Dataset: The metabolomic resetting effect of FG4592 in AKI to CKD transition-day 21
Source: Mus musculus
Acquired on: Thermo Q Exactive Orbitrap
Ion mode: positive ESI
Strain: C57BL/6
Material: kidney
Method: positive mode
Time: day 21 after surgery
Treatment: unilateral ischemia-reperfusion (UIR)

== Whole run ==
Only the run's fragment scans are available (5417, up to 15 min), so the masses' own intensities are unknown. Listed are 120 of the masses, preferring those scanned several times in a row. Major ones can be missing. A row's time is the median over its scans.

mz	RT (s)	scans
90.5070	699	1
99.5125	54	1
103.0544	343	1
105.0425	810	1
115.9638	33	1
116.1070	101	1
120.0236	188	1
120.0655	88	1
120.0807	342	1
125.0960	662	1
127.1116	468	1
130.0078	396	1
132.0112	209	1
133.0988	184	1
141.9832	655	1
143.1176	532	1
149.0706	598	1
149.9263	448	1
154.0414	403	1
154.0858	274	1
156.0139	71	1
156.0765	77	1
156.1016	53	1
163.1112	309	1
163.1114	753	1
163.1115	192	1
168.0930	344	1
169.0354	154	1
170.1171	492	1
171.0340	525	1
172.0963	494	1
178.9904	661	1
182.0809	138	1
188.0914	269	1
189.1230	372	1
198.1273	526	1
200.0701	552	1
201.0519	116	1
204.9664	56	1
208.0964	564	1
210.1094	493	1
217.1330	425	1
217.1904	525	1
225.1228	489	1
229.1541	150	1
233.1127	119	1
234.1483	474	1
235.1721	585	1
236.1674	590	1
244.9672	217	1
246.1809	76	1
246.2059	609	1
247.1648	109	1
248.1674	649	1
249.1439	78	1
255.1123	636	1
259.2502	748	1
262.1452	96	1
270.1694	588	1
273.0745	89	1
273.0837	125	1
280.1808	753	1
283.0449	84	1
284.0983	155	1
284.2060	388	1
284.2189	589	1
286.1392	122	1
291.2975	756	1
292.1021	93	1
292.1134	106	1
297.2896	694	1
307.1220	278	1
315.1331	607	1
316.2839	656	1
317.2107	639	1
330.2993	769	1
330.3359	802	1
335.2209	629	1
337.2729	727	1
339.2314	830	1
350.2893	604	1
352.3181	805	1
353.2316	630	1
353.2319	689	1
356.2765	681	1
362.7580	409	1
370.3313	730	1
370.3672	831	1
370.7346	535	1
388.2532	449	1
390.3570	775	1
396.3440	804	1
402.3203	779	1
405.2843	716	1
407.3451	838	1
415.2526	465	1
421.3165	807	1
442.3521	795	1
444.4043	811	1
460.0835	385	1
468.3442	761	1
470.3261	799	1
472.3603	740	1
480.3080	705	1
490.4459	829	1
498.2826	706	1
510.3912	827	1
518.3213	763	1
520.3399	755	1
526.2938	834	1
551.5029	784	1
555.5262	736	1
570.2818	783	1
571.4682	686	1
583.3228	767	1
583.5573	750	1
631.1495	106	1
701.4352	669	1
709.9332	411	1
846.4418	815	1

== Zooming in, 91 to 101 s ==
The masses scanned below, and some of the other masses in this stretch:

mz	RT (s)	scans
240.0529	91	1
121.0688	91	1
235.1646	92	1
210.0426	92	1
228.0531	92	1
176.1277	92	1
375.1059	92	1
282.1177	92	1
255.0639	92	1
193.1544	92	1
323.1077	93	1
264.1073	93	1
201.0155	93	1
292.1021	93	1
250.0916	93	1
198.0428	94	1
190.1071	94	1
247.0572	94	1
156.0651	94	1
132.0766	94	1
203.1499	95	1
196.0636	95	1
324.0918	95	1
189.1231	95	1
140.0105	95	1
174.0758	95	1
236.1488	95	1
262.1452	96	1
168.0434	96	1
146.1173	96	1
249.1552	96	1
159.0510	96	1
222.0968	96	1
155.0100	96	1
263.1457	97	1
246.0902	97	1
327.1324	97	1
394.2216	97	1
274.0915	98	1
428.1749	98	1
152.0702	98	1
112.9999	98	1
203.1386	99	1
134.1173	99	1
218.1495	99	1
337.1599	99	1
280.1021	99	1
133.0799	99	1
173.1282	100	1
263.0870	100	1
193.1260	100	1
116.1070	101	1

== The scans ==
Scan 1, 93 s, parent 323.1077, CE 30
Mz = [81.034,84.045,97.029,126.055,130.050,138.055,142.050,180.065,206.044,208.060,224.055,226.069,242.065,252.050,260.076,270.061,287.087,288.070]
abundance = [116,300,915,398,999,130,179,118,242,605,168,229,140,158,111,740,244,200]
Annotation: C11H19N2O9+; most likely C11H18N2O9 as [M+H]+. No structure assigned. Estimated probability 0.92. Class: Carboxylic acids and derivatives.
Assigned peaks:
  81.034 C5H5O+
  84.045 C4H6NO+
  97.029 C5H5O2+
  126.055 C6H8NO2+ (C5H11NO7 lost)
  130.050 C5H8NO3+ (C6H11NO6 lost)
  138.055 C7H8NO2+ (C4H11NO7 lost)
  142.050 C6H8NO3+ (C5H11NO6 lost)
  180.065 C9H10NO3+
  206.044 C10H8NO4+
  208.060 C10H10NO4+
  252.050 C11H10NO6+
  260.076 C10H14NO7+ (CH5NO2 lost)
  270.061 C11H12NO7+ (2 H2O + NH3 lost)
  287.087 C11H15N2O7+ (2 H2O lost)

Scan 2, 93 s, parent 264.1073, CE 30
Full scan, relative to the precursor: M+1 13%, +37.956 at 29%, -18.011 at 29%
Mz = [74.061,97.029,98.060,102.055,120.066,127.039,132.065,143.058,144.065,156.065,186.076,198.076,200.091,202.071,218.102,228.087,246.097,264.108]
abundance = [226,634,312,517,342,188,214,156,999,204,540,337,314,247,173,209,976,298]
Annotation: The ion is C10H18NO7+. Estimated probability 0.98.
Assigned peaks:
  74.061 C3H8NO+ (C7H10O6 lost)
  97.029 C5H5O2+ (C5H13NO5 lost)
  98.060 C5H8NO+ (C5H10O6 lost)
  102.055 C4H8NO2+ (C6H10O5 lost)
  120.066 C4H10NO3+ (C6H8O4 lost)
  127.039 C6H7O3+ (C4H11NO4 lost)
  132.065 C5H10NO3+ (C5H8O4 lost)
  144.065 C6H10NO3+ (C4H8O4 lost)
  156.065 C7H10NO3+ (C3H8O4 lost)
  186.076 C8H12NO4+ (C2H6O3 lost)
  198.076 C9H12NO4+
  200.091 C9H14NO4+ (CH2O2 + H2O lost)
  202.071 C8H12NO5+ (C2H6O2 lost)
  218.102 C9H16NO5+ (CH2O2 lost)
  228.087 C10H14NO5+ (2 H2O lost)
  246.097 C10H16NO6+ (H2O lost)
  264.108 precursor

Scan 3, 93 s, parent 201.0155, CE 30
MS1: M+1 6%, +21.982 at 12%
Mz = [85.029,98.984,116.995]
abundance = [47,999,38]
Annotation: C4H10O7P+; most likely C4H9O7P as [M+H]+. No structure assigned. Estimated probability 0.74.
Assigned peaks:
  85.029 C4H5O2+
  98.984 H4O4P+ (C4H6O3 lost)
Candidates for C4H9O7P [M+H]+, with the chance of each:
  Erythrose 4-phosphate, O=CC(O)C(O)COP(=O)(O)O 0.37
  Erythrulose 1-phosphate, O=C(COP(=O)(O)O)C(O)CO 0.03
  not listed 0.60

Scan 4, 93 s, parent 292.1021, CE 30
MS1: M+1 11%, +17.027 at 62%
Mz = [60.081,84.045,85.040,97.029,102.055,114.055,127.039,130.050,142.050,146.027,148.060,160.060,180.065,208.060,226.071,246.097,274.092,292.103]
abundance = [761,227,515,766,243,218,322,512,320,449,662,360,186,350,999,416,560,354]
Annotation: The ion is C11H18NO8+. Estimated probability 1.00. Class: Carboxylic acids and derivatives.
Assigned peaks:
  60.081 C3H10N+
  84.045 C4H6NO+
  97.029 C5H5O2+ (C6H13NO6 lost)
  102.055 C4H8NO2+ (C7H10O6 lost)
  114.055 C5H8NO2+ (C6H10O6 lost)
  127.039 C6H7O3+ (C5H11NO5 lost)
  130.050 C5H8NO3+ (C6H10O5 lost)
  142.050 C6H8NO3+ (C5H10O5 lost)
  148.060 C5H10NO4+ (C6H8O4 lost)
  160.060 C6H10NO4+ (C5H8O4 lost)
  180.065 C9H10NO3+
  208.060 C10H10NO4+
  226.071 C10H12NO5+
  246.097 C10H16NO6+ (CH2O2 lost)
  274.092 C11H16NO7+ (H2O lost)
  292.103 precursor

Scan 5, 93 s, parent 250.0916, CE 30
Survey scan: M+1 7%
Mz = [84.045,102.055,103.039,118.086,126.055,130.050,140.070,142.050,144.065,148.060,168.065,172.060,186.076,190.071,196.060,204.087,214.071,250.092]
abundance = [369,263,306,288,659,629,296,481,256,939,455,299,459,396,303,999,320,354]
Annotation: C9H16NO7+; most likely C9H15NO7 as [M+H]+. No structure assigned. Estimated probability 0.90. Class: Carboxylic acids and derivatives.
Assigned peaks:
  84.045 C4H6NO+ (C5H10O6 lost)
  102.055 C4H8NO2+ (C5H8O5 lost)
  103.039 C4H7O3+ (C5H9NO4 lost)
  118.086 C5H12NO2+ (C4H4O5 lost)
  126.055 C6H8NO2+ (C3H8O5 lost)
  130.050 C5H8NO3+ (C4H8O4 lost)
  140.070 C7H10NO2+ (C2H6O5 lost)
  142.050 C6H8NO3+ (C3H8O4 lost)
  144.065 C6H10NO3+ (C3H6O4 lost)
  148.060 C5H10NO4+ (C4H6O3 lost)
  168.065 C8H10NO3+
  172.060 C7H10NO4+ (C2H6O3 lost)
  186.076 C8H12NO4+ (CH2O2 + H2O lost)
  190.071 C7H12NO5+ (C2H4O2 lost)
  196.060 C9H10NO4+ (3 H2O lost)
  204.087 C8H14NO5+ (CH2O2 lost)
  214.071 C9H12NO5+ (2 H2O lost)
  250.092 precursor
Candidates for C9H15NO7 [M+H]+, with the chance of each:
  O=C(O)CCC(NCCC(O)C(=O)O)C(=O)O (in silico) 0.15
  CC(N=CC1(O)OCC(O)C(O)C1O)C(=O)O 0.03
  O=C(O)CCC(NCC(O)CC(=O)O)C(=O)O (in silico) 0.03
  not listed 0.79

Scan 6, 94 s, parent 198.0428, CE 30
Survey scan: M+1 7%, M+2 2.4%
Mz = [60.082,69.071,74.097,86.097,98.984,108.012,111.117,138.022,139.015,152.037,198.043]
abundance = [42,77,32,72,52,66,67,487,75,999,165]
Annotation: C5H12NO5S+; most likely C5H11NO5S as [M+H]+. No structure assigned. Estimated probability 0.96.
Assigned peaks:
  60.082 C3H10N+ (C2H2O5S lost)
  69.071 C5H9+ (H3NO5S lost)
  108.012 C2H6NO2S+ (C3H6O3 lost)
  138.022 C3H8NO3S+ (C2H4O2 lost)
  152.037 C4H10NO3S+ (CH2O2 lost)
  198.043 precursor
Candidates for C5H11NO5S [M+H]+, with the chance of each:
  Tauropine, CC(NCCS(=O)(=O)O)C(=O)O 0.22
  not listed 0.78

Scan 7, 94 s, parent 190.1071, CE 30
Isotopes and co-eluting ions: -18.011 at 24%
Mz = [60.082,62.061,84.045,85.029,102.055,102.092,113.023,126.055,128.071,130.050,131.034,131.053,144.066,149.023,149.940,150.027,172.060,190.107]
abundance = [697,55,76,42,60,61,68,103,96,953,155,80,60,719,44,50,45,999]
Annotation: The ion is C8H16NO4+. Estimated probability 0.99.
Assigned peaks:
  60.082 C3H10N+ (C5H6O4 lost)
  62.061 C2H8NO+ (C6H8O3 lost)
  84.045 C4H6NO+ (C4H10O3 lost)
  85.029 C4H5O2+ (C4H11NO2 lost)
  102.055 C4H8NO2+ (C4H8O2 lost)
  102.092 C5H12NO+ (C3H4O3 lost)
  113.023 C5H5O3+
  126.055 C6H8NO2+
  128.071 C6H10NO2+ (C2H6O2 lost)
  130.050 C5H8NO3+ (C3H8O lost)
  131.034 C5H7O4+ (C3H9N lost)
  144.066 C6H10NO3+ (C2H6O lost)
  190.107 precursor

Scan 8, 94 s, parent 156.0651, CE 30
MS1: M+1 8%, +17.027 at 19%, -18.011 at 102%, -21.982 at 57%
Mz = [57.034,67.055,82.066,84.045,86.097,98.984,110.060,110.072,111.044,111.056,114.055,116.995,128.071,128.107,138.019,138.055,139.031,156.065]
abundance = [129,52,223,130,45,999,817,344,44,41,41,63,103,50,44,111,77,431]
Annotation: The ion is C7H10NO3+. Estimated probability 0.91.
Assigned peaks:
  57.034 C3H5O+ (C4H5NO2 lost)
  67.055 C5H7+ (C2H3NO3 lost)
  82.066 C5H8N+ (C2H2O3 lost)
  84.045 C4H6NO+ (C3H4O2 lost)
  110.060 C6H8NO+ (CH2O2 lost)
  111.044 C6H7O2+ (CH3NO lost)
  114.055 C5H8NO2+ (C2H2O lost)
  128.071 C6H10NO2+ (CO lost)
  138.055 C7H8NO2+ (H2O lost)
  156.065 precursor

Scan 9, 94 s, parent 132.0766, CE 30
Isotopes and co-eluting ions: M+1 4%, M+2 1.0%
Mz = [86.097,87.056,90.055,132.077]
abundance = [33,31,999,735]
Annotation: The ion is C4H10N3O2+. Estimated probability 1.00. Class: Carboxylic acids and derivatives.
Assigned peaks:
  90.055 C3H8NO2+ (CH2N2 lost)
  132.077 precursor

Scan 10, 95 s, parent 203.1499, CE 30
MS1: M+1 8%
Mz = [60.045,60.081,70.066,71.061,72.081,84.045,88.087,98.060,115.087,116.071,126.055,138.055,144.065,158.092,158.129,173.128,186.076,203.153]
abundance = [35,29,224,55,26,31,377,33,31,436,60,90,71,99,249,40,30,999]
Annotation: Putatively N,N-dimethylarginine (C8H18N4O2, [M+H]+): CN(C)C(N)=NCCCC(N)C(=O)O. (Carboxylic acids and derivatives).
Assigned peaks:
  70.066 C4H8N+ (C4H11N3O2 lost)
  71.061 C3H7N2+ (C5H12N2O2 lost)
  72.081 C4H10N+ (C4H9N3O2 lost)
  88.087 C3H10N3+ (C5H9NO2 lost)
  98.060 C5H8NO+ (C3H11N3O lost)
  115.087 C5H11N2O+ (C3H8N2O lost)
  116.071 C5H10NO2+ from *CCCC(N)C(=O)O
  158.092 C6H12N3O2+ (C2H7N lost)
  158.129 C7H16N3O+ (CH3NO lost)
  203.153 precursor

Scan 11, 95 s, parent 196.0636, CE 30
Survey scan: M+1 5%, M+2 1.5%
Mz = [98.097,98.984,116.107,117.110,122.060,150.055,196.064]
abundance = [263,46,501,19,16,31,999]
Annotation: C6H14NO4S+; most likely C6H13NO4S as [M+H]+. No structure assigned. Estimated probability 0.91.
Assigned peaks:
  98.097 C6H12N+ (H2O4S lost)
  116.107 C6H14NO+ (SO3 lost)
  196.064 precursor

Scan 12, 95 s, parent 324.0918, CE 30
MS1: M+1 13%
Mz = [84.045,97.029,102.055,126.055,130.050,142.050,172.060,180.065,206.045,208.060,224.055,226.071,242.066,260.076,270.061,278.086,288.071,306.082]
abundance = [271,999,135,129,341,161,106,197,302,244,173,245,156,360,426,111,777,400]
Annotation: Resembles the [M+H]+ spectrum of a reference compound (O=CC(NC(CCC(=O)O)C(=O)O)C(O)C(O)C(O)CO, m/z 310.1133); the precursor differs by +O -H2. Ion C11H18NO10+, neutral C11H17NO10. Treat the relationship as a lead only.
Assigned peaks:
  84.045 C4H6NO+
  97.029 C5H5O2+
  102.055 C4H8NO2+
  126.055 C6H8NO2+ (C5H10O8 lost)
  130.050 C5H8NO3+ (C6H10O7 lost)
  142.050 C6H8NO3+ (C5H10O7 lost)
  172.060 C7H10NO4+ (C4H8O6 lost)
  180.065 C9H10NO3+
  206.045 C10H8NO4+
  208.060 C10H10NO4+
  224.055 C10H10NO5+
  226.071 C10H12NO5+
  242.066 C10H12NO6+
  260.076 C10H14NO7+ (CH2O2 + H2O lost)
  270.061 C11H12NO7+ (3 H2O lost)
  288.071 C11H14NO8+ (2 H2O lost)
  306.082 C11H16NO9+ (H2O lost)

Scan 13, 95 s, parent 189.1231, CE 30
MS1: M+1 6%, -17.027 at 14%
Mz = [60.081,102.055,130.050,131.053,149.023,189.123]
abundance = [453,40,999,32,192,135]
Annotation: The ion is C8H17N2O3+. Estimated probability 1.00.
Assigned peaks:
  60.081 C3H10N+ (C5H7NO3 lost)
  102.055 C4H8NO2+ (C4H9NO lost)
  130.050 C5H8NO3+ (C3H9N lost)
  189.123 precursor
Candidates for C8H16N2O3 [M+H]+, with the chance of each:
  DIBOA tetrahexose, C[N+](C)(C)C(CCC(N)=O)C(=O)[O-] 0.23
  (3-carboxy-2-formamidopropyl)-trimethylazanium, C[N+](C)(C)CC(CC(=O)[O-])NC=O 0.04
  not listed 0.73

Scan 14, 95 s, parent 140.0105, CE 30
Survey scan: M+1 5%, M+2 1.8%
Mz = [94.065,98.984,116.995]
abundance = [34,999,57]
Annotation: The ion is C2H7NO4P+. Estimated probability 0.99.
Assigned peaks:
  98.984 H4O4P+ (C2H3N lost)

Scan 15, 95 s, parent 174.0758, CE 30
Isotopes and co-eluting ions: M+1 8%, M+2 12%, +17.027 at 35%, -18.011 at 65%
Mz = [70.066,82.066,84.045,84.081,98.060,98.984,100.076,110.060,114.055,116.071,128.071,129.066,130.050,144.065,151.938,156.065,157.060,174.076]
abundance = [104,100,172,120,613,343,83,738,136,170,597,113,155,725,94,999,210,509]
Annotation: The ion is C7H12NO4+. Estimated probability 0.99.
Assigned peaks:
  70.066 C4H8N+ (C3H4O4 lost)
  82.066 C5H8N+ (C2H4O4 lost)
  84.045 C4H6NO+ (C3H6O3 lost)
  84.081 C5H10N+ (C2H2O4 lost)
  98.060 C5H8NO+ (C2H4O3 lost)
  100.076 C5H10NO+ (C2H2O3 lost)
  110.060 C6H8NO+ (CH2O2 + H2O lost)
  114.055 C5H8NO2+ (C2H4O2 lost)
  116.071 C5H10NO2+ (C2H2O2 lost)
  128.071 C6H10NO2+ (CH2O2 lost)
  130.050 C5H8NO3+ (C2H4O lost)
  144.065 C6H10NO3+ (CH2O lost)
  156.065 C7H10NO3+ (H2O lost)
  174.076 precursor

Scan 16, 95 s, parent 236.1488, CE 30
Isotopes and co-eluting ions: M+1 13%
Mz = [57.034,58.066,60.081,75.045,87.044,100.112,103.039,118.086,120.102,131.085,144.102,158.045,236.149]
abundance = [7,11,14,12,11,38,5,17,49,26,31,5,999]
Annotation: The ion is C10H22NO5+. Estimated probability 0.95.
Assigned peaks:
  57.034 C3H5O+ (C7H17NO4 lost)
  58.066 C3H8N+ (C7H14O5 lost)
  60.081 C3H10N+ (C7H12O5 lost)
  75.045 C3H7O2+ (C7H15NO3 lost)
  87.044 C4H7O2+ (C6H15NO3 lost)
  100.112 C6H14N+ (C4H8O5 lost)
  103.039 C4H7O3+ (C6H15NO2 lost)
  118.086 C5H12NO2+ (C5H10O3 lost)
  120.102 C5H14NO2+ (C5H8O3 lost)
  144.102 C7H14NO2+ (C3H8O3 lost)
  236.149 precursor

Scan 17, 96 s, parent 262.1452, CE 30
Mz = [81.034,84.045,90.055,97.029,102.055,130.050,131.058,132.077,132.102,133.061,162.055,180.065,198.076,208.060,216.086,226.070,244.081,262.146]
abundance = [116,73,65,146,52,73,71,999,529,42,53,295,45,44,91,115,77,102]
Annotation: By mass alone: 132.102 C6H14NO2+, 130.050 C5H8NO3+, 102.055 C4H8NO2+, 97.029 C5H5O2+, 90.055 C3H8NO2+, 84.045 C4H6NO+, 81.034 C5H5O+. No confident formula. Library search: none.

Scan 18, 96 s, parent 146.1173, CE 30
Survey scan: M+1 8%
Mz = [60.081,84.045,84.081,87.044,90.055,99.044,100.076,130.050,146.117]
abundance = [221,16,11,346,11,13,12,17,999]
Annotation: The ion is C7H16NO2+. Estimated probability 1.00.
Assigned peaks:
  60.081 C3H10N+ (C4H6O2 lost)
  84.045 C4H6NO+
  87.044 C4H7O2+ (C3H9N lost)
  146.117 precursor

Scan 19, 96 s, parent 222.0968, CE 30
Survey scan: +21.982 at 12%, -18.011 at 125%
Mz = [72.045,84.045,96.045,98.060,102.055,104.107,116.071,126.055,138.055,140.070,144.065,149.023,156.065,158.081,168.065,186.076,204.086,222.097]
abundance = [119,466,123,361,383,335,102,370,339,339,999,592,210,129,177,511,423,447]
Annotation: C8H16NO6+; most likely C8H15NO6 as [M+H]+. No structure assigned. Estimated probability 0.96.
Assigned peaks:
  72.045 C3H6NO+ (C5H10O5 lost)
  84.045 C4H6NO+ (C4H10O5 lost)
  96.045 C5H6NO+
  98.060 C5H8NO+ (C3H8O5 lost)
  102.055 C4H8NO2+ (C4H8O4 lost)
  104.107 C5H14NO+ (C3H2O5 lost)
  116.071 C5H10NO2+ (C3H6O4 lost)
  126.055 C6H8NO2+
  138.055 C7H8NO2+
  140.070 C7H10NO2+
  144.065 C6H10NO3+ (C2H6O3 lost)
  156.065 C7H10NO3+
  158.081 C7H12NO3+ (CH2O2 + H2O lost)
  168.065 C8H10NO3+ (3 H2O lost)
  186.076 C8H12NO4+ (2 H2O lost)
  204.086 C8H14NO5+ (H2O lost)
  222.097 precursor

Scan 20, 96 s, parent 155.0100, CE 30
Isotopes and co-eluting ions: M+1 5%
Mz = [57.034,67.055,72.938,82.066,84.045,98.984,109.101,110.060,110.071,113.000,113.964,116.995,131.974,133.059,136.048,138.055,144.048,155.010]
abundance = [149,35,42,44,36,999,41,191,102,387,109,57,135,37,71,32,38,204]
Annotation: The ion is C3H8O5P+. Estimated probability 0.98.
Assigned peaks:
  57.034 C3H5O+ (H3PO4 lost)
  98.984 H4O4P+ (C3H4O lost)
  113.000 CH6O4P+ (C2H2O lost)
  116.995 H6O5P+ (C3H2 lost)
  155.010 precursor

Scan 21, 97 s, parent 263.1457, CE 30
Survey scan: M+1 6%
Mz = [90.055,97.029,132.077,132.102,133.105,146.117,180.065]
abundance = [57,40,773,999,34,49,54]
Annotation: The ion is C8H19N6O4+. Estimated probability 0.96. Class: Carboxylic acids and derivatives.
Assigned peaks:
  90.055 C3H8NO2+ (C5H11N5O2 lost)
  132.077 C4H10N3O2+ (C4H9N3O2 lost)

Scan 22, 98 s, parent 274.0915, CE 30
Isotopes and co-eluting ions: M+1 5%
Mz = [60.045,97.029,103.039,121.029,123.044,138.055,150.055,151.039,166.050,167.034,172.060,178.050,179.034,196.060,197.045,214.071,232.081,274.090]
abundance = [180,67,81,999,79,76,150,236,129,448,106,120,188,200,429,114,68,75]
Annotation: C11H16NO7+; most likely C11H19NO9 as [M+H-2H2O]+. No structure assigned. Estimated probability 0.89. Class: Organooxygen compounds.
Assigned peaks:
  60.045 C2H6NO+
  97.029 C5H5O2+ (C6H11NO5 lost)
  103.039 C4H7O3+ (C7H9NO4 lost)
  121.029 C7H5O2+ (C4H11NO5 lost)
  123.044 C7H7O2+ (C4H9NO5 lost)
  138.055 C7H8NO2+ (C4H8O5 lost)
  150.055 C8H8NO2+ (C3H8O5 lost)
  151.039 C8H7O3+ (C3H9NO4 lost)
  166.050 C8H8NO3+ (C3H8O4 lost)
  167.034 C8H7O4+ (C3H9NO3 lost)
  172.060 C7H10NO4+ (C4H6O3 lost)
  178.050 C9H8NO3+
  179.034 C9H7O4+
  196.060 C9H10NO4+ (C2H6O3 lost)
  197.045 C9H9O5+ (C2H7NO2 lost)
  214.071 C9H12NO5+ (C2H4O2 lost)
  232.081 C9H14NO6+ (C2H2O lost)
  274.090 precursor

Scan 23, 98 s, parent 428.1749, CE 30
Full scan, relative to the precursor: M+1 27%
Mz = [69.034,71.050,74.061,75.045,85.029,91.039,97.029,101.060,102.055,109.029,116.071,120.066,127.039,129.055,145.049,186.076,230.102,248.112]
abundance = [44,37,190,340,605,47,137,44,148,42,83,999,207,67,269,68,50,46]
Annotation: C16H30NO12+; most likely C16H29NO12 as [M+H]+. No structure assigned. Estimated probability 0.95. Class: Organooxygen compounds.
Assigned peaks:
  69.034 C4H5O+
  74.061 C3H8NO+
  75.045 C3H7O2+
  85.029 C4H5O2+
  91.039 C3H7O3+
  97.029 C5H5O2+
  101.060 C5H9O2+
  102.055 C4H8NO2+
  109.029 C6H5O2+
  116.071 C5H10NO2+
  120.066 C4H10NO3+
  127.039 C6H7O3+
  129.055 C6H9O3+
  145.049 C6H9O4+
  186.076 C8H12NO4+
  230.102 C10H16NO5+ (C6H14O7 lost)
  248.112 C10H18NO6+ (C6H12O6 lost)
Candidates for C16H29NO12 [M+H]+, with the chance of each:
  CC(OC1OC(C)C(O)C(OC2OC(CO)C(O)C(O)C2O)C1O)C(N)C(=O)O 0.06
  CC(OC1OC(C)C(O)C(O)C1OC1OC(CO)C(O)C(O)C1O)C(N)C(=O)O (in silico) 0.05
  not listed 0.89

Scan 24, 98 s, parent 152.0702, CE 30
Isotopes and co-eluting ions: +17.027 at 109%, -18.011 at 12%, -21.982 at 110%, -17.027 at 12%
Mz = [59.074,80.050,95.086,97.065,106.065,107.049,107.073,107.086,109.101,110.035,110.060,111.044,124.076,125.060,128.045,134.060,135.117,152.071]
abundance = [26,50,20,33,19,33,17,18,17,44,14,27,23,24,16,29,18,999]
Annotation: The ion is C8H10NO2+. Estimated probability 0.99.
Assigned peaks:
  80.050 C5H6N+ (C3H4O2 lost)
  97.065 C6H9O+ (C2HNO lost)
  106.065 C7H8N+ (CH2O2 lost)
  107.049 C7H7O+ (CH3NO lost)
  107.073 C7H9N+•
  110.060 C6H8NO+ (C2H2O lost)
  111.044 C6H7O2+ (C2H3N lost)
  124.076 C7H10NO+ (CO lost)
  125.060 C7H9O2+ (HCN lost)
  134.060 C8H8NO+ (H2O lost)
  152.071 precursor

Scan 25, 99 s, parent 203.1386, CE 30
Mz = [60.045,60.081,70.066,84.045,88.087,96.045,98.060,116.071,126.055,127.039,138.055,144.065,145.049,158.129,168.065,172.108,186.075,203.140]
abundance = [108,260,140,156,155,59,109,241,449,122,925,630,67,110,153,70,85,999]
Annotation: Ion formula probably C9H19N2O3+. Estimated probability 0.59. The spectrum may be mixed.
Assigned peaks:
  60.045 C2H6NO+ (C7H13NO2 lost)
  60.081 C3H10N+ (C6H9NO3 lost)
  70.066 C4H8N+ (C5H11NO3 lost)
  84.045 C4H6NO+ (C5H13NO2 lost)
  96.045 C5H6NO+
  98.060 C5H8NO+ (C4H11NO2 lost)
  116.071 C5H10NO2+ (C4H9NO lost)
  126.055 C6H8NO2+
  144.065 C6H10NO3+ (C3H9N lost)
  203.140 precursor
Candidates for C9H19N2O3 [M]+, with the chance of each:
  C[N+](C)(C)CC(=O)NCCCC(=O)O (in silico) 0.14
  not listed 0.86

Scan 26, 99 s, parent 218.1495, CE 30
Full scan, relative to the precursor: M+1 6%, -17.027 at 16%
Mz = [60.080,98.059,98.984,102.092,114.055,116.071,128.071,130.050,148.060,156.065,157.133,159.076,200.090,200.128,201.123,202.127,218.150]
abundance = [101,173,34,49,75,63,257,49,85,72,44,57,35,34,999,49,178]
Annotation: [M]+ of C9H20N3O3. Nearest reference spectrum 1-carboxy-1-(trimethyl-l4-azaneyl)-4-ureidobutan-1-ylium, C[N+](C)(C)C(CCCNC(N)=O)C(=O)O; the fit is partial, so an isomer is as likely.
Assigned peaks:
  60.080 C3H10N+ (C6H10N2O3 lost)
  114.055 C5H8NO2+ (C4H12N2O lost)
  116.071 C5H10NO2+ (C4H10N2O lost)
  157.133 C8H17N2O+ (CH3NO2 lost)
  159.076 C6H11N2O3+ (C3H9N lost)
  201.123 C9H17N2O3+ (NH3 lost)
  218.150 precursor

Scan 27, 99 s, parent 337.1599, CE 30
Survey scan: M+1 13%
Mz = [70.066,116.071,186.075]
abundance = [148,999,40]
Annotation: Ion formula probably C13H25N2O8+. Estimated probability 0.60.
Assigned peaks:
  70.066 C4H8N+
  116.071 C5H10NO2+
  186.075 C8H12NO4+ (C5H13NO4 lost)
Candidates for C13H24N2O8 [M+H]+, with the chance of each:
  CC(=O)NC1C(O)OC(CO)C(O)C1OC(C)CNCC(=O)O 0.43
  not listed 0.57

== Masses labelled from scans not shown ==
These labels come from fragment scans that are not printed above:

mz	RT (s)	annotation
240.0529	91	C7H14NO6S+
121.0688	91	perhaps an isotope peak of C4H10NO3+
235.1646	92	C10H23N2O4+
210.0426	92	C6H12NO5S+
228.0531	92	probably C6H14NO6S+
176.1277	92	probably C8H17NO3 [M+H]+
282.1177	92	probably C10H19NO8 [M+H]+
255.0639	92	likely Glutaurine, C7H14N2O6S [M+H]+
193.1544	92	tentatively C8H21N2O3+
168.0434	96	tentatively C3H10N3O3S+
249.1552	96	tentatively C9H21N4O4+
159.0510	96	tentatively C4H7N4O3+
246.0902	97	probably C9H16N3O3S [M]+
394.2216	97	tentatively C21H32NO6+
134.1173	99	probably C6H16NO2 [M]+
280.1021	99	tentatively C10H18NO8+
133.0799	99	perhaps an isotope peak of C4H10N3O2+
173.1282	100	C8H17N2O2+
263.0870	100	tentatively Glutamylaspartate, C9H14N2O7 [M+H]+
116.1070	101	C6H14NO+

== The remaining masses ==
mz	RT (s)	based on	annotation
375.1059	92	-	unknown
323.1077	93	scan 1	probably C11H18N2O9 [M+H]+
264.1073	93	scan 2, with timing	probably [M+H-H2O]+ of the molecule that gives 282.1177 (C10H19NO8)
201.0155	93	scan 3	probably C4H9O7P [M+H]+
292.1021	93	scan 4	C11H18NO8+
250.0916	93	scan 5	probably C9H15NO7 [M+H]+
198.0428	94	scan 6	probably C5H11NO5S [M+H]+
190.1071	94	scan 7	C8H16NO4+
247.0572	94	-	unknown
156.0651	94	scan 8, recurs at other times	C7H10NO3+ (perhaps background, or a peak's tail)
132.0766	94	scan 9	C4H10N3O2+
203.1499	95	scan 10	putatively N,N-dimethylarginine, C8H18N4O2 [M+H]+
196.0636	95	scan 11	probably C6H13NO4S [M+H]+
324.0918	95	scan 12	probably C11H17NO10 [M+H]+
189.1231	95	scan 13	C8H17N2O3+
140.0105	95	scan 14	C2H7NO4P+
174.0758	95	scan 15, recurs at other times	C7H12NO4+ (perhaps background, or a peak's tail)
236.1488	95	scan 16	C10H22NO5+
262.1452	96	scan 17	unknown
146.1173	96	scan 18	C7H16NO2+
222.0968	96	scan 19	probably C8H15NO6 [M+H]+
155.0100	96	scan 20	C3H8O5P+
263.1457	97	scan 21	C8H19N6O4+
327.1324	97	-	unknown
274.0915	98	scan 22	probably C11H19NO9 [M+H-2H2O]+
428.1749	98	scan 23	probably C16H29NO12 [M+H]+
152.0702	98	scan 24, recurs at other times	C8H10NO2+ (perhaps background, or a peak's tail)
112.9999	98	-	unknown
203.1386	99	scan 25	tentatively C9H19N2O3+ (the spectrum may be mixed)
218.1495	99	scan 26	tentatively 1-carboxy-1-(trimethyl-l4-azaneyl)-4-ureidobutan-1-ylium or an isomer, C9H20N3O3 [M]+
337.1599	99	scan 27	tentatively C13H25N2O8+
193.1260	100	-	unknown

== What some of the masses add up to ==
- At 92 s, 2 masses probably come from one molecule, C10H19NO8: 282.1177 [M+H]+ and 264.1073 [M+H-H2O]+.